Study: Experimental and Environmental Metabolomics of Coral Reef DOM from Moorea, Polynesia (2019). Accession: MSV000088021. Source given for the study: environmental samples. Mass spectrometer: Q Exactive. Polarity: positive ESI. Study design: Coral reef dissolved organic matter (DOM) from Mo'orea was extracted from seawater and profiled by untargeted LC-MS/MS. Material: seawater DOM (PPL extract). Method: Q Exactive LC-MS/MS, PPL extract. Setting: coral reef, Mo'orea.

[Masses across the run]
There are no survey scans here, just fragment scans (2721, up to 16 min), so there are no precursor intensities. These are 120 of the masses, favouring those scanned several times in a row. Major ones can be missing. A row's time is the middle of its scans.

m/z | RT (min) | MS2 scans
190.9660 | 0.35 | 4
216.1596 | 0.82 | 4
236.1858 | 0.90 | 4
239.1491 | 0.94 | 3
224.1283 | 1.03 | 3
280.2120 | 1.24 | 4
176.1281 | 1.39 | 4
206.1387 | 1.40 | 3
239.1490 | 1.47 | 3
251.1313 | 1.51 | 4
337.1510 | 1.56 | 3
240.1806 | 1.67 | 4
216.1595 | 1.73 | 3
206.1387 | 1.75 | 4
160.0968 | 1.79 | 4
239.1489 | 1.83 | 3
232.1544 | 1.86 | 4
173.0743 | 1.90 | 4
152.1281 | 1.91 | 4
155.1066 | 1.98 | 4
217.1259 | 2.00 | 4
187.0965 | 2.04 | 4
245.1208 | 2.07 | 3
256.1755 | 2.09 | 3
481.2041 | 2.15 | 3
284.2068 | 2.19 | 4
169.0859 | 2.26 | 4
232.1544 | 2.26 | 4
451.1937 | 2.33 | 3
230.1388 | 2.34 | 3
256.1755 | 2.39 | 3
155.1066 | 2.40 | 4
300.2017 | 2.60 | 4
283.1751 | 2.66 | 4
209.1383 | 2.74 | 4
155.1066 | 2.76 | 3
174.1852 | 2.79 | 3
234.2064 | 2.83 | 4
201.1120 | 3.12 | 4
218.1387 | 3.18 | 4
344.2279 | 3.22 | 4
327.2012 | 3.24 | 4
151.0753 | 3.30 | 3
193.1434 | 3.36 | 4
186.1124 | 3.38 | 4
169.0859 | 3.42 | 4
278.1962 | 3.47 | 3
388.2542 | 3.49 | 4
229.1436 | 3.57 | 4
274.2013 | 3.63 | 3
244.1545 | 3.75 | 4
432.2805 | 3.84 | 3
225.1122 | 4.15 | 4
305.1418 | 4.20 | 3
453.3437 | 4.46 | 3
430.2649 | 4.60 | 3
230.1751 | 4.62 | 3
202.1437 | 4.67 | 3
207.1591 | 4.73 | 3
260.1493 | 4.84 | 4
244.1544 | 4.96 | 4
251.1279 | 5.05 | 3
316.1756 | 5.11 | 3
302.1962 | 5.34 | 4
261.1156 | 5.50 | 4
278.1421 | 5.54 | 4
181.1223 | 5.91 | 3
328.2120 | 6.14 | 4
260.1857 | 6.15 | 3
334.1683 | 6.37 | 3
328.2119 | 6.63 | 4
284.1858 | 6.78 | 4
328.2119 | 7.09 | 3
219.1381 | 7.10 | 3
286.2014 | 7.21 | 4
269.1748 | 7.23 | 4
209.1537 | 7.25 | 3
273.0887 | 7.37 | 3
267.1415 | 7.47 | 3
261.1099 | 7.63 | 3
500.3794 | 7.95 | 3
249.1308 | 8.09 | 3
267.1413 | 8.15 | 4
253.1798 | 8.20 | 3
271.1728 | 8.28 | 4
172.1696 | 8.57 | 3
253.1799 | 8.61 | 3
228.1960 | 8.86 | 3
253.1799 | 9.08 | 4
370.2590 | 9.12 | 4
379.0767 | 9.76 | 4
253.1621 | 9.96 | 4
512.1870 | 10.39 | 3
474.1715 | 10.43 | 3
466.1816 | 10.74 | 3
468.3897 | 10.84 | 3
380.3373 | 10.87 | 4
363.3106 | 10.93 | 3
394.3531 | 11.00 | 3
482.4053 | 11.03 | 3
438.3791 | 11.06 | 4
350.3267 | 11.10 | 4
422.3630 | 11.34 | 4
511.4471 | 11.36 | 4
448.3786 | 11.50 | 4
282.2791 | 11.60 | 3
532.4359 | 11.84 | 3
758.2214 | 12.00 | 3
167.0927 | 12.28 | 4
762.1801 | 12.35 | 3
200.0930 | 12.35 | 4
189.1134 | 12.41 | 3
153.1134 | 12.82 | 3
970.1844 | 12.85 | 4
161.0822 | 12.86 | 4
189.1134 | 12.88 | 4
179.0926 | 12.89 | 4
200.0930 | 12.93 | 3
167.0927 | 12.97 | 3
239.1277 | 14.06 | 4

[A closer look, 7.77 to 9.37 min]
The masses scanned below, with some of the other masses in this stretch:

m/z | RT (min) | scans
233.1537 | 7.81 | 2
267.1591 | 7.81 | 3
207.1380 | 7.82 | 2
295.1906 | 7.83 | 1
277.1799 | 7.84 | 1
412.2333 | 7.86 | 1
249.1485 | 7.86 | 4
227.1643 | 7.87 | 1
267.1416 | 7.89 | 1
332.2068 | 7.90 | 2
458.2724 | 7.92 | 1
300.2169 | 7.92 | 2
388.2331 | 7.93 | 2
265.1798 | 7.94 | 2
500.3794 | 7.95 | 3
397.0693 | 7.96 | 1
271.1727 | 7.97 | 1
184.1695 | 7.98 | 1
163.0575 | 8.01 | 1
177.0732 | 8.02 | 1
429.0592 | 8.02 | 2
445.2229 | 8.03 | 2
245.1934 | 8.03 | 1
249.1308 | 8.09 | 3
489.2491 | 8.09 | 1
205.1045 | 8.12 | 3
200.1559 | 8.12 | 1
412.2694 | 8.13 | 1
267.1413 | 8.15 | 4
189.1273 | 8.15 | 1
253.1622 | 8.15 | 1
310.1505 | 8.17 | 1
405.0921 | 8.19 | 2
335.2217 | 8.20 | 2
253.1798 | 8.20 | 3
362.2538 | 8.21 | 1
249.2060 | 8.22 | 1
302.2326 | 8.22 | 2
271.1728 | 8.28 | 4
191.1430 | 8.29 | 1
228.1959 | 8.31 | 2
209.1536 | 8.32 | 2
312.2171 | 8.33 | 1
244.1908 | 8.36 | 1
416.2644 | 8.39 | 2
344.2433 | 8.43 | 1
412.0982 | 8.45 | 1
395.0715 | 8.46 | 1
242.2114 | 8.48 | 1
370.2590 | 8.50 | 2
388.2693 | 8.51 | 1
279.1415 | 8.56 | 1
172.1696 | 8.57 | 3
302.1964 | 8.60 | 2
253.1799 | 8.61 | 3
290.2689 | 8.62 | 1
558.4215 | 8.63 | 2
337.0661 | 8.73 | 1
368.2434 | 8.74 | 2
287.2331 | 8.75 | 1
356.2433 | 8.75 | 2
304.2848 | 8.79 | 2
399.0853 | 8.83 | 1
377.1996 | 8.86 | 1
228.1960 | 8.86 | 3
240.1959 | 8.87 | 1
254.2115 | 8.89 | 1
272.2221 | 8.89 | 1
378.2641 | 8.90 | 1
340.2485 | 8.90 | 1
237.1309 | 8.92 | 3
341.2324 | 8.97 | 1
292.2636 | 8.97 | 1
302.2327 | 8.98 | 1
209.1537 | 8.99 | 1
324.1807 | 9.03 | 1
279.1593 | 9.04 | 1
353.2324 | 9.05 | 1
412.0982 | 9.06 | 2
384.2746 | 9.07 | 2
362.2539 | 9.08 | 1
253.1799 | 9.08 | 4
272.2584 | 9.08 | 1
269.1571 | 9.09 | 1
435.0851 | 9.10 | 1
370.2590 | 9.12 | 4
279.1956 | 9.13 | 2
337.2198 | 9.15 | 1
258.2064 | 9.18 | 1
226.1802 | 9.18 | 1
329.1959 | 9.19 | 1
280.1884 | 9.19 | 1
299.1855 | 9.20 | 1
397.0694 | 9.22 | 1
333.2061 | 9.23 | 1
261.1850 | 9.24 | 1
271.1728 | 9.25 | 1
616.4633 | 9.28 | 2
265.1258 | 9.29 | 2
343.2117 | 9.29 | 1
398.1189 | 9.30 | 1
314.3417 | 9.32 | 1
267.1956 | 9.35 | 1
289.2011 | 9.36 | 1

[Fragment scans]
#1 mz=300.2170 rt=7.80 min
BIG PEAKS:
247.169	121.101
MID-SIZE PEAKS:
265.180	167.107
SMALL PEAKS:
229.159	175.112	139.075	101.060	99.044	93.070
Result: Ion formula C16H30NO4+; adduct and structure open.
Peaks:
93.070 = C7H9+
99.044 = C5H7O2+
101.060 = C5H9O2+
139.075 = C8H11O2+
167.107 = C10H15O2+
229.159 = C16H21O+
247.169 = C16H23O2+ loss of 2 H2O + NH3
265.180 = C16H25O3+ loss of H2O + NH3

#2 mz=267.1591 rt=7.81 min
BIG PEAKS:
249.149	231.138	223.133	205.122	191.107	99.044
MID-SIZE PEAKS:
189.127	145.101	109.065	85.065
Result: Ion formula C15H23O4+; adduct and structure open.
Peaks:
85.065 = C5H9O+
99.044 = C5H7O2+
109.065 = C7H9O+
145.101 = C11H13+
189.127 = C13H17O+ loss of C2H6O3
191.107 = C12H15O2+ loss of C3H8O2
205.122 = C13H17O2+ loss of C2H6O2
223.133 = C13H19O3+ loss of C2H4O
231.138 = C15H19O2+ loss of 2 H2O
249.149 = C15H21O3+ loss of H2O

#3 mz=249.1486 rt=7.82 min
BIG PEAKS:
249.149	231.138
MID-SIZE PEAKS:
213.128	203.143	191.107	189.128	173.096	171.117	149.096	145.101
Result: Ion formula C15H21O3+; adduct and structure open.
Peaks:
145.101 = C11H13+
149.096 = C10H13O+
171.117 = C13H15+ loss of C2H6O3
173.096 = C12H13O+ loss of C3H8O2
189.128 = C13H17O+ loss of C2H4O2
191.107 = C12H15O2+ loss of C3H6O
203.143 = C14H19O+ loss of CH2O2
213.128 = C15H17O+ loss of 2 H2O
231.138 = C15H19O2+ loss of H2O
249.149 = precursor

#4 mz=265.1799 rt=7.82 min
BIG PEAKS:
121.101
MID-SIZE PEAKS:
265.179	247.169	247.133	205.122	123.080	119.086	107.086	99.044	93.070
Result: Ion formula C16H25O3+; adduct and structure open.
Peaks:
93.070 = C7H9+
99.044 = C5H7O2+
107.086 = C8H11+
119.086 = C9H11+
205.122 = C13H17O2+ loss of C3H8O
247.169 = C16H23O2+ loss of H2O
265.179 = precursor

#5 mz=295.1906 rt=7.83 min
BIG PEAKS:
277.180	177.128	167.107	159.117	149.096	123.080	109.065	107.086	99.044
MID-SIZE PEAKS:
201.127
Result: Ion formula C17H27O4+; adduct and structure open.
Peaks:
99.044 = C5H7O2+
107.086 = C8H11+
109.065 = C7H9O+
149.096 = C10H13O+
159.117 = C12H15+
167.107 = C10H15O2+
177.128 = C12H17O+
201.127 = C14H17O+
277.180 = C17H25O3+ loss of H2O

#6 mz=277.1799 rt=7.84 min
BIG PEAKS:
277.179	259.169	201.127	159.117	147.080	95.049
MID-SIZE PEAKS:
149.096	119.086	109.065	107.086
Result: Ion formula C17H25O3+; adduct and structure open.
Peaks:
95.049 = C6H7O+
107.086 = C8H11+
109.065 = C7H9O+
119.086 = C9H11+
147.080 = C10H11O+
149.096 = C10H13O+
159.117 = C12H15+
201.127 = C14H17O+ loss of C3H8O2
259.169 = C17H23O2+ loss of H2O
277.179 = precursor

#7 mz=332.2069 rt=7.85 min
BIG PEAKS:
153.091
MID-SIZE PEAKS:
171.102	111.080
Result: Likely formula C16H26O6 ([M+NH4]+, ion C16H30NO6+).
Peaks:
111.080 = C7H11O+
153.091 = C9H13O2+
171.102 = C9H15O3+

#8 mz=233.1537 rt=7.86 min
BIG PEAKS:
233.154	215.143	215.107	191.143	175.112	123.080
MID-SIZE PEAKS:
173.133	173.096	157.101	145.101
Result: Ion formula C15H21O2+; adduct and structure open.
Peaks:
145.101 = C11H13+ loss of C4H8O2
157.101 = C12H13+ loss of C3H8O2
173.096 = C12H13O+ loss of C3H8O
173.133 = C13H17+ loss of C2H4O2
175.112 = C12H15O+ loss of C3H6O
191.143 = C13H19O+ loss of C2H2O
215.143 = C15H19O+ loss of H2O
233.154 = precursor

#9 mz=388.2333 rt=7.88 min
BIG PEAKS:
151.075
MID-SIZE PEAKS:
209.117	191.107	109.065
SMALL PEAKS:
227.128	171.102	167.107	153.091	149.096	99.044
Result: Likely formula C19H30O7 ([M+NH4]+, ion C19H34NO7+).
Peaks:
99.044 = C5H7O2+
109.065 = C7H9O+
149.096 = C10H13O+
151.075 = C9H11O2+
153.091 = C9H13O2+
191.107 = C12H15O2+
209.117 = C12H17O3+
227.128 = C12H19O4+

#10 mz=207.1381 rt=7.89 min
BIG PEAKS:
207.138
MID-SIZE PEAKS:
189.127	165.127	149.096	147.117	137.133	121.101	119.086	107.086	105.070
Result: Ion formula C13H19O2+; adduct and structure open.
Peaks:
105.070 = C8H9+
107.086 = C8H11+
119.086 = C9H11+ loss of C4H8O2
137.133 = C10H17+ loss of C3H2O2
147.117 = C11H15+ loss of C2H4O2
149.096 = C10H13O+ loss of C3H6O
165.127 = C11H17O+ loss of C2H2O
189.127 = C13H17O+ loss of H2O
207.138 = precursor

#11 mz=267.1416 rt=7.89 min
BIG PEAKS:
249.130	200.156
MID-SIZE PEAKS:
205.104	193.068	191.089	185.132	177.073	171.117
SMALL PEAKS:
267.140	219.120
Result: Ion formula C15H23O2S+; adduct and structure open.
Peaks:
171.117 = C13H15+
177.073 = C11H13S+ loss of C4H10O2
185.132 = C14H17+
191.089 = C12H15S+ loss of C3H8O2
193.068 = C11H13OS+ loss of C4H10O
200.156 = C15H20+•
205.104 = C13H17S+ loss of C2H6O2
219.120 = C14H19S+ loss of CH4O2
249.130 = C15H21OS+ loss of H2O
267.140 = precursor

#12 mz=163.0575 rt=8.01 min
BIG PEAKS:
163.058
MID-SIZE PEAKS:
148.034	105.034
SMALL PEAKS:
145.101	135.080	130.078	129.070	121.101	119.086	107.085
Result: Ion formula C10H11S+; adduct and structure open. May be an in-source fragment.
Peaks:
119.086 = C9H11+ loss of CS
129.070 = C10H9+ loss of H2S
130.078 = C10H10+•
148.034 = C9H8S+•
163.058 = precursor

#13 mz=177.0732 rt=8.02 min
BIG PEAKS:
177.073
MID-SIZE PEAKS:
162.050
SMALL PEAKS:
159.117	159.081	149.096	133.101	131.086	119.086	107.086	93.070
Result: Ion formula C11H13S+; adduct and structure open. May be an in-source fragment.
Peaks:
93.070 = C7H9+ loss of C4H4S
107.086 = C8H11+ loss of C3H2S
119.086 = C9H11+ loss of C2H2S
131.086 = C10H11+ loss of CH2S
162.050 = C10H10S+•
177.073 = precursor

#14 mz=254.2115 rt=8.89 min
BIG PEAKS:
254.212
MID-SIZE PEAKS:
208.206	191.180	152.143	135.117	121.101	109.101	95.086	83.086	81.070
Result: Ion formula C15H28NO2+; adduct and structure open.
Peaks:
81.070 = C6H9+
83.086 = C6H11+
95.086 = C7H11+
109.101 = C8H13+
135.117 = C10H15+
152.143 = C10H18N+
191.180 = C14H23+ loss of CH5NO2
208.206 = C14H26N+ loss of CH2O2
254.212 = precursor

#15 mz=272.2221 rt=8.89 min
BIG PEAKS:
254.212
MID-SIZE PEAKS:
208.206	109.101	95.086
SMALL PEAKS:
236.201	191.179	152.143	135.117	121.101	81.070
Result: Likely formula C15H29NO3 ([M+H]+, ion C15H30NO3+).
Candidates for C15H29NO3 [M+H]+, with the chance of each:
15-amino-15-oxopentadecanoic acid, NC(=O)CCCCCCCCCCCCCC(=O)O (in silico): 0.16
something else: 0.84
Peaks:
81.070 = C6H9+
95.086 = C7H11+
109.101 = C8H13+
135.117 = C10H15+
152.143 = C10H18N+
191.179 = C14H23+
208.206 = C14H26N+ loss of CH2O2 + H2O
236.201 = C15H26NO+ loss of 2 H2O
254.212 = C15H28NO2+ loss of H2O

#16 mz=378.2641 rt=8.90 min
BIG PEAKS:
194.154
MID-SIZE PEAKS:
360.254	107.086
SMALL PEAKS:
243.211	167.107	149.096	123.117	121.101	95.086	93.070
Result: Ion formula C22H36NO4+; adduct and structure open.
Peaks:
93.070 = C7H9+
95.086 = C7H11+
107.086 = C8H11+
123.117 = C9H15+
149.096 = C10H13O+
167.107 = C10H15O2+
194.154 = C12H20NO+
243.211 = C18H27+
360.254 = C22H34NO3+ loss of H2O

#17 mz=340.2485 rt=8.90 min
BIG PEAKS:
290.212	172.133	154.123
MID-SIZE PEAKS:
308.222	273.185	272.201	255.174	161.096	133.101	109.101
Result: Ion formula C19H34NO4+; adduct and structure open.
Peaks:
109.101 = C8H13+
154.123 = C9H16NO+
161.096 = C11H13O+
172.133 = C9H18NO2+
255.174 = C18H23O+
272.201 = C18H26NO+
273.185 = C18H25O2+
290.212 = C18H28NO2+
308.222 = C18H30NO3+ loss of CH4O

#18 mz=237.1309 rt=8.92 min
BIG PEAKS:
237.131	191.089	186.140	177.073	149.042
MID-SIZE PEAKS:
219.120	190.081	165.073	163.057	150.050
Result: Ion formula C14H21OS+; adduct and structure open.
Peaks:
149.042 = C9H9S+ loss of C5H12O
150.050 = C9H10S+•
163.057 = C10H11S+ loss of C4H10O
165.073 = C10H13S+ loss of C4H8O
177.073 = C11H13S+ loss of C3H8O
186.140 = C14H18+•
190.081 = C12H14S+•
191.089 = C12H15S+ loss of C2H6O
219.120 = C14H19S+ loss of H2O
237.131 = precursor

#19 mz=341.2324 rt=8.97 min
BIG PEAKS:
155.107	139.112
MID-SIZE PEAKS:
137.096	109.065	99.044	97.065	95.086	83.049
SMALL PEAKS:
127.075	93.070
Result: Ion formula C19H33O5+; adduct and structure open.
Peaks:
83.049 = C5H7O+
93.070 = C7H9+
95.086 = C7H11+
97.065 = C6H9O+
99.044 = C5H7O2+
109.065 = C7H9O+
127.075 = C7H11O2+
137.096 = C9H13O+
139.112 = C9H15O+
155.107 = C9H15O2+

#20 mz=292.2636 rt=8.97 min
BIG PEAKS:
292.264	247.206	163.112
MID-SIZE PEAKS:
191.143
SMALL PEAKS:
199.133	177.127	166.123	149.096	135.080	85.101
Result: Ion formula C19H34NO+; adduct and structure open.
Peaks:
135.080 = C9H11O+
149.096 = C10H13O+
163.112 = C11H15O+
177.127 = C12H17O+
191.143 = C13H19O+
247.206 = C17H27O+ loss of C2H7N
292.264 = precursor

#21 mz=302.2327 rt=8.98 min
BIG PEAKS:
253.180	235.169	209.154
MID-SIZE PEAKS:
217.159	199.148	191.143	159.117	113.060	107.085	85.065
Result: Ion formula C16H32NO4+; adduct and structure open.
Peaks:
85.065 = C5H9O+
107.085 = C8H11+
113.060 = C6H9O2+
159.117 = C12H15+
191.143 = C13H19O+
199.148 = C15H19+
209.154 = C13H21O2+
217.159 = C15H21O+
235.169 = C15H23O2+
253.180 = C15H25O3+

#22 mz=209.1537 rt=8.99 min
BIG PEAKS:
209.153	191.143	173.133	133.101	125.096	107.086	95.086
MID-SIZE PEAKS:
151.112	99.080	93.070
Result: Ion formula C13H21O2+; adduct and structure open.
Peaks:
93.070 = C7H9+
95.086 = C7H11+
99.080 = C6H11O+
107.086 = C8H11+
125.096 = C8H13O+ loss of C5H8O
151.112 = C10H15O+ loss of C3H6O
173.133 = C13H17+ loss of 2 H2O
191.143 = C13H19O+ loss of H2O
209.153 = precursor

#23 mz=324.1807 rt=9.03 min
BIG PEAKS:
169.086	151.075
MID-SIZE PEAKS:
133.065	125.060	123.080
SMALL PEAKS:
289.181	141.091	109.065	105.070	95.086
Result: Likely formula C17H22O5 ([M+NH4]+, ion C17H26NO5+).
Peaks:
95.086 = C7H11+
105.070 = C8H9+
125.060 = C7H9O2+
133.065 = C9H9O+
151.075 = C9H11O2+
169.086 = C9H13O3+

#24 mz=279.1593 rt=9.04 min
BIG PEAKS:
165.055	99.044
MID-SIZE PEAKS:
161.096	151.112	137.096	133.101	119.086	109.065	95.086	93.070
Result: Ion formula C16H23O4+; adduct and structure open.
Peaks:
93.070 = C7H9+
95.086 = C7H11+
99.044 = C5H7O2+
109.065 = C7H9O+
119.086 = C9H11+
137.096 = C9H13O+
151.112 = C10H15O+
161.096 = C11H13O+
165.055 = C9H9O3+

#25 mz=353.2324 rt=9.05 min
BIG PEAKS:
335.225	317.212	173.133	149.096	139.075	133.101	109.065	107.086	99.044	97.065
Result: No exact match. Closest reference: FA 18:2;O3 ([M+H-H2O]+ 311.2217), shifted by +42.0106 (+C2H2O). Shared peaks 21, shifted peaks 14. Ion formula C20H33O5+. The formula is firmer than the structure.
Peaks:
97.065 = C6H9O+
107.086 = C8H11+
109.065 = C7H9O+
139.075 = C8H11O2+
149.096 = C10H13O+
173.133 = C13H17+
317.212 = C20H29O3+ loss of 2 H2O

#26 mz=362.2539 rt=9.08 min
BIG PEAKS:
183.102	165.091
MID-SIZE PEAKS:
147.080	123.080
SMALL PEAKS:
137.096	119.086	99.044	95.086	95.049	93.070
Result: Ion formula C18H36NO6+; adduct and structure open.
Peaks:
93.070 = C7H9+
95.049 = C6H7O+
95.086 = C7H11+
137.096 = C9H13O+
147.080 = C10H11O+
165.091 = C10H13O2+
183.102 = C10H15O3+

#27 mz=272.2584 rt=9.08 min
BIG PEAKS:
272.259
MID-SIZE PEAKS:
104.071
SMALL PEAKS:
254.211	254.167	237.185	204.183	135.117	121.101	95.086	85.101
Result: Ion formula C16H34NO2+; adduct and structure open.
Peaks:
85.101 = C6H13+
95.086 = C7H11+
104.071 = C4H10NO2+
135.117 = C10H15+
272.259 = precursor

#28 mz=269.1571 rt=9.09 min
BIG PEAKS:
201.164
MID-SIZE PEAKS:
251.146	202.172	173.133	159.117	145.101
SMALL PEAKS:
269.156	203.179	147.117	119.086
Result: Ion formula probably C15H25O2S+.
Peaks:
119.086 = C9H11+
145.101 = C11H13+
147.117 = C11H15+
159.117 = C12H15+
173.133 = C13H17+
201.164 = C15H21+
202.172 = C15H22+•
203.179 = C15H23+ loss of H2O2S
251.146 = C15H23OS+ loss of H2O
269.156 = precursor

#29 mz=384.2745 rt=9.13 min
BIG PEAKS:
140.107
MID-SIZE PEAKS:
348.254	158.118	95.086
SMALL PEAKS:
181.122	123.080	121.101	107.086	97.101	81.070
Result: Likely formula C21H37NO5 ([M+H]+, ion C21H38NO5+).
Candidates for C21H37NO5 [M+H]+, with the chance of each:
O=C(O)CCCCCCCCCCCC(=O)NCC1CCC(C(=O)O)CC1 (in silico): 0.12
something else: 0.88
Peaks:
95.086 = C7H11+
97.101 = C7H13+
107.086 = C8H11+
140.107 = C8H14NO+
158.118 = C8H16NO2+
181.122 = C11H17O2+
348.254 = C21H34NO3+ loss of 2 H2O

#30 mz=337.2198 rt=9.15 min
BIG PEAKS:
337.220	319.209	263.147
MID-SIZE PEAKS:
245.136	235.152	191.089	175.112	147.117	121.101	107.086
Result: Formula only (level 4): ion C20H33O2S+; adduct uncertain.
Peaks:
107.086 = C8H11+
147.117 = C11H15+
175.112 = C12H15O+
191.089 = C12H15S+
235.152 = C15H23S+
263.147 = C16H23OS+ loss of C4H10O
319.209 = C20H31OS+ loss of H2O
337.220 = precursor

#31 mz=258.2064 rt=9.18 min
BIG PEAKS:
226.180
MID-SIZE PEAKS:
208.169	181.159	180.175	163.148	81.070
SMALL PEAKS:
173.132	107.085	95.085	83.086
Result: Ion formula C14H28NO3+; adduct and structure open. Likely class: Fatty Acyls.
Peaks:
81.070 = C6H9+
83.086 = C6H11+
95.085 = C7H11+
107.085 = C8H11+
163.148 = C12H19+
173.132 = C13H17+
180.175 = C12H22N+ loss of C2H6O3
181.159 = C12H21O+ loss of C2H7NO2
208.169 = C13H22NO+
226.180 = C13H24NO2+ loss of CH4O

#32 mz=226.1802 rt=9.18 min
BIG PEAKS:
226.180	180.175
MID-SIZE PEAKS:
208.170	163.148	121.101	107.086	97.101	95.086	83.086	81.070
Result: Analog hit: Brassylic acid | O=C(O)CCCCCCCCCCCC(=O)O | [M+H-H2O]+ | delta -0.9840 | +HN -O. (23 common, 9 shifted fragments) Ion formula C13H24NO2+. Reads as O replaced by NH (such as acid to amide). Treat the relationship as a lead only.
Peaks:
81.070 = C6H9+
83.086 = C6H11+
95.086 = C7H11+
97.101 = C7H13+
107.086 = C8H11+
163.148 = C12H19+ loss of CH5NO2
180.175 = C12H22N+ loss of CH2O2
208.170 = C13H22NO+ loss of H2O
226.180 = precursor

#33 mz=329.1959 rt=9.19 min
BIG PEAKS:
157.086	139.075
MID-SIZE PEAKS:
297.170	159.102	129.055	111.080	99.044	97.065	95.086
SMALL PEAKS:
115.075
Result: Ion formula C17H29O6+; adduct and structure open.
Peaks:
95.086 = C7H11+
97.065 = C6H9O+
99.044 = C5H7O2+
111.080 = C7H11O+
115.075 = C6H11O2+
129.055 = C6H9O3+
139.075 = C8H11O2+
157.086 = C8H13O3+
159.102 = C8H15O3+
297.170 = C16H25O5+ loss of CH4O

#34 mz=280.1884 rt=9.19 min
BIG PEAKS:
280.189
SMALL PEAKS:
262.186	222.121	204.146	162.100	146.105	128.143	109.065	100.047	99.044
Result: Ion formula C14H27NNaO3+; adduct and structure open. Another ion of the same compound would help confirm this.
Peaks:
99.044 = C5H7O2+
109.065 = C7H9O+
128.143 = C8H18N+
280.189 = precursor

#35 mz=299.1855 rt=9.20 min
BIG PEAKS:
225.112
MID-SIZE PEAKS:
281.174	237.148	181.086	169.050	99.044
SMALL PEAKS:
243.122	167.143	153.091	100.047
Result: Ion formula C16H27O5+; adduct and structure open.
Peaks:
99.044 = C5H7O2+
153.091 = C9H13O2+
167.143 = C11H19O+
169.050 = C8H9O4+
181.086 = C10H13O3+
225.112 = C12H17O4+ loss of C4H10O
237.148 = C14H21O3+ loss of C2H6O2
243.122 = C12H19O5+ loss of C4H8
281.174 = C16H25O4+ loss of H2O

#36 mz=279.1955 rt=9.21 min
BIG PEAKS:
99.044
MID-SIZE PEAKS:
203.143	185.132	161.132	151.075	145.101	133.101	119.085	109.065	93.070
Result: Likely formula C17H26O3 ([M+H]+, ion C17H27O3+).
Peaks:
93.070 = C7H9+
99.044 = C5H7O2+
109.065 = C7H9O+
119.085 = C9H11+
145.101 = C11H13+
151.075 = C9H11O2+
161.132 = C12H17+
185.132 = C14H17+
203.143 = C14H19O+ loss of C3H8O2

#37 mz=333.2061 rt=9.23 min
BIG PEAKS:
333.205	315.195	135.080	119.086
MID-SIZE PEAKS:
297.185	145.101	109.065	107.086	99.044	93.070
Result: Ion formula C20H29O4+; adduct and structure open.
Peaks:
93.070 = C7H9+
99.044 = C5H7O2+
107.086 = C8H11+
109.065 = C7H9O+
119.086 = C9H11+
135.080 = C9H11O+
145.101 = C11H13+
297.185 = C20H25O2+ loss of 2 H2O
315.195 = C20H27O3+ loss of H2O
333.205 = precursor

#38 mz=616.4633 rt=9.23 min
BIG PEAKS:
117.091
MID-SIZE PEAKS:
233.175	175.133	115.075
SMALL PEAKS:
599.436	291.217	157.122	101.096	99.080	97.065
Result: [M+NH4]+ of C30H62O11: PPG (10), CC(O)COC(C)COC(C)COC(C)COC(C)COC(C)COC(C)COC(C)COC(C)COC(C)CO, or an isomer much like it.
Candidates for C30H62O11 [M+NH4]+, with the chance of each:
PPG (10), CC(O)COC(C)COC(C)COC(C)COC(C)COC(C)COC(C)COC(C)COC(C)COC(C)CO: 0.48
CC(O)COC(C)COC(C)COC(C)COC(C)COCC(C)OCC(C)OCC(C)OCC(C)OCC(C)O: 0.10
something else: 0.42
Peaks:
99.080 = C6H11O+
115.075 = C6H11O2+
117.091 = C6H13O2+
175.133 = C9H19O3+
233.175 = C12H25O4+
291.217 = C15H31O5+

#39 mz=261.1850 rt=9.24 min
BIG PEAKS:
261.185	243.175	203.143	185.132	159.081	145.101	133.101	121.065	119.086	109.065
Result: Likely formula C17H24O2 ([M+H]+, ion C17H25O2+).
Peaks:
109.065 = C7H9O+
119.086 = C9H11+
121.065 = C8H9O+
145.101 = C11H13+
159.081 = C11H11O+
185.132 = C14H17+ loss of C3H8O2
203.143 = C14H19O+ loss of C3H6O
243.175 = C17H23O+ loss of H2O
261.185 = precursor

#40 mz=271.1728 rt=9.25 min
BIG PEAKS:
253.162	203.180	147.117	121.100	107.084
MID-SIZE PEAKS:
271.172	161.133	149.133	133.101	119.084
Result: Mass differences fit H2O to 253.162. Tentative formulas, best first: C15H27O2S+ 0.67. Assuming C15H27O2S+: fragment formulas: 253.162 C15H25OS+, 203.180 C15H23+, 161.133 C12H17+, 149.133 C11H17+, 147.117 C11H15+. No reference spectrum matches.

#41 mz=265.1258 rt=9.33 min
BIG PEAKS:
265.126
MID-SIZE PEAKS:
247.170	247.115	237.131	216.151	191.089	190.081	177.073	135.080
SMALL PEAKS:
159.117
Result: Ion formula probably C15H21O2S+.
Peaks:
135.080 = C9H11O+
159.117 = C12H15+
177.073 = C11H13S+ loss of C4H8O2
190.081 = C12H14S+•
191.089 = C12H15S+ loss of C3H6O2
216.151 = C15H20O+•
237.131 = C14H21OS+ loss of CO
247.115 = C15H19OS+ loss of H2O
265.126 = precursor

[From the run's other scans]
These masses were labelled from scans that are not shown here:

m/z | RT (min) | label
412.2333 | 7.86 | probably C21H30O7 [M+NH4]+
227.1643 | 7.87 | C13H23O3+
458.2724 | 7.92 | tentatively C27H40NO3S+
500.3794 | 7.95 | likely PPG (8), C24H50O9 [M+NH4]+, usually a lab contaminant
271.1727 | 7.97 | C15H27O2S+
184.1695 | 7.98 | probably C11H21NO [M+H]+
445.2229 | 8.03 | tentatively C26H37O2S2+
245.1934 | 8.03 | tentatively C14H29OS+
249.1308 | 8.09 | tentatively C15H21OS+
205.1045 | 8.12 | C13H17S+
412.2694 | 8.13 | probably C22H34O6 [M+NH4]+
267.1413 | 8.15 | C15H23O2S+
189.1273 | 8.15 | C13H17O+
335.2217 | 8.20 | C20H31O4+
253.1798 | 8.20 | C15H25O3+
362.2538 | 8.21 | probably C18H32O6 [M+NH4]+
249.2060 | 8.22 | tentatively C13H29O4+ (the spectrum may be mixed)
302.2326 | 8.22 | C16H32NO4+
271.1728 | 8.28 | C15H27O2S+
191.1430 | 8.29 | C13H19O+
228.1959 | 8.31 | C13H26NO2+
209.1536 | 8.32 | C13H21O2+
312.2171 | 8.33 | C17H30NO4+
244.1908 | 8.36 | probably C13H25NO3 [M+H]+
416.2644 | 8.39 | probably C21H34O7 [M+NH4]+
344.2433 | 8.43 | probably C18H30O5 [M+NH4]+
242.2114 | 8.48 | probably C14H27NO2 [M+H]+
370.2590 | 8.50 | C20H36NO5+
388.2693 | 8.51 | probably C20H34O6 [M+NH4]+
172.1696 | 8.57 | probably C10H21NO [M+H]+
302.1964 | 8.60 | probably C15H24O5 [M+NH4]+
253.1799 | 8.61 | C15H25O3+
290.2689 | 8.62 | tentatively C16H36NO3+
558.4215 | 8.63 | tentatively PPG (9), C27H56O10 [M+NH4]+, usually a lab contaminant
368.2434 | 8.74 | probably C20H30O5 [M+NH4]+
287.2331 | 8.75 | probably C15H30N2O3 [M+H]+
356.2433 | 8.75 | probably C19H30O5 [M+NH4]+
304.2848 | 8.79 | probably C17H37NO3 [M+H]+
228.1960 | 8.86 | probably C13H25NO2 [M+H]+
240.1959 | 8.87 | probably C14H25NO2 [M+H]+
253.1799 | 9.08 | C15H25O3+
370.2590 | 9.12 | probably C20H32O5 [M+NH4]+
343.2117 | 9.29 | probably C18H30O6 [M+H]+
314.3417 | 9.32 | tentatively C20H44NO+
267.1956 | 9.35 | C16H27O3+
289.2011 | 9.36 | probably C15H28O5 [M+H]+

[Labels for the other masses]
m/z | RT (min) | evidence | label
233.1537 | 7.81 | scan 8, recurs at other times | C15H21O2+ (perhaps background, or a peak's tail)
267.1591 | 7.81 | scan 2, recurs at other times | C15H23O4+ (perhaps background, or a peak's tail)
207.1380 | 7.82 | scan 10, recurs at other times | C13H19O2+ (perhaps background, or a peak's tail)
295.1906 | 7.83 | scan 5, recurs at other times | C17H27O4+ (perhaps background, or a peak's tail)
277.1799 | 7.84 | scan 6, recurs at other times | C17H25O3+ (perhaps background, or a peak's tail)
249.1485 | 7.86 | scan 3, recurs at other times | C15H21O3+ (perhaps background, or a peak's tail)
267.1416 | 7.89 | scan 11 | C15H23O2S+
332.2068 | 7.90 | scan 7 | probably C16H26O6 [M+NH4]+
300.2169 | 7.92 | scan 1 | C16H30NO4+
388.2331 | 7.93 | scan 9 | probably C19H30O7 [M+NH4]+
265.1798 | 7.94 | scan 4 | C16H25O3+
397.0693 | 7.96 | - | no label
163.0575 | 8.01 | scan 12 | probably C10H11S+
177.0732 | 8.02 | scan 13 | probably C11H13S+
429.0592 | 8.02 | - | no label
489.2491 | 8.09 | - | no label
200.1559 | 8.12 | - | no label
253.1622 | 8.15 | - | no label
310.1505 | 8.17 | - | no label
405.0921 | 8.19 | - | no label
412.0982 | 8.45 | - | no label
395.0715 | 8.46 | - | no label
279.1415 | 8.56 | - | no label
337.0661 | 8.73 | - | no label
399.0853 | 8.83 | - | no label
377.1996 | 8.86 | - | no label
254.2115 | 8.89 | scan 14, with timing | probably [M+H-H2O]+ of the molecule that gives 272.2221 (C15H29NO3)
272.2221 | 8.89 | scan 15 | probably C15H29NO3 [M+H]+
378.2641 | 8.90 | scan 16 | C22H36NO4+
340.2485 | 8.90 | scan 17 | C19H34NO4+
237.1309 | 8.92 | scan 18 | C14H21OS+
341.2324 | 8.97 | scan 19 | C19H33O5+
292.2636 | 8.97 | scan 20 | C19H34NO+
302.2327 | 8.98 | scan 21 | C16H32NO4+
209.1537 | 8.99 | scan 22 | C13H21O2+
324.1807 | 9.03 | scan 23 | probably C17H22O5 [M+NH4]+
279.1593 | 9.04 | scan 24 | C16H23O4+
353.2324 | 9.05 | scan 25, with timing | probably [M+H]+ of the molecule that gives 370.2590 (C20H32O5)
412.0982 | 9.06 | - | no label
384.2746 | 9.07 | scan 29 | probably C21H37NO5 [M+H]+
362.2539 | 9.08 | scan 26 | C18H36NO6+
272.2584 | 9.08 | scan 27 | C16H34NO2+
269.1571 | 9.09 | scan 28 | tentatively C15H25O2S+
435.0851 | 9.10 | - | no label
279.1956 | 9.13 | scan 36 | probably C17H26O3 [M+H]+
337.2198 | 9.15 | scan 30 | C20H33O2S+
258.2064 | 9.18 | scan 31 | C14H28NO3+
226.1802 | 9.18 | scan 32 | C13H24NO2+
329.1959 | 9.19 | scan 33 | C17H29O6+
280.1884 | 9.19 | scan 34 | probably C14H27NNaO3+
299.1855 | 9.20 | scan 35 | C16H27O5+
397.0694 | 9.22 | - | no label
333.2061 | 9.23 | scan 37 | C20H29O4+
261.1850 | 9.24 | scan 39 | probably C17H24O2 [M+H]+
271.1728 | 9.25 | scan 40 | no label
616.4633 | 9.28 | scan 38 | PPG (10) or an isomer, C30H62O11 [M+NH4]+, usually a lab contaminant
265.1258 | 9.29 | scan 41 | tentatively C15H21O2S+
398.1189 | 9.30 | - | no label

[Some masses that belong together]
- At 8.89 min, 2 masses probably come from one molecule, C15H29NO3: 272.2221 [M+H]+ and 254.2115 [M+H-H2O]+.
- At 9.12 min, 2 masses probably come from one molecule, C20H32O5: 370.2590 [M+NH4]+ and 353.2324 [M+H]+.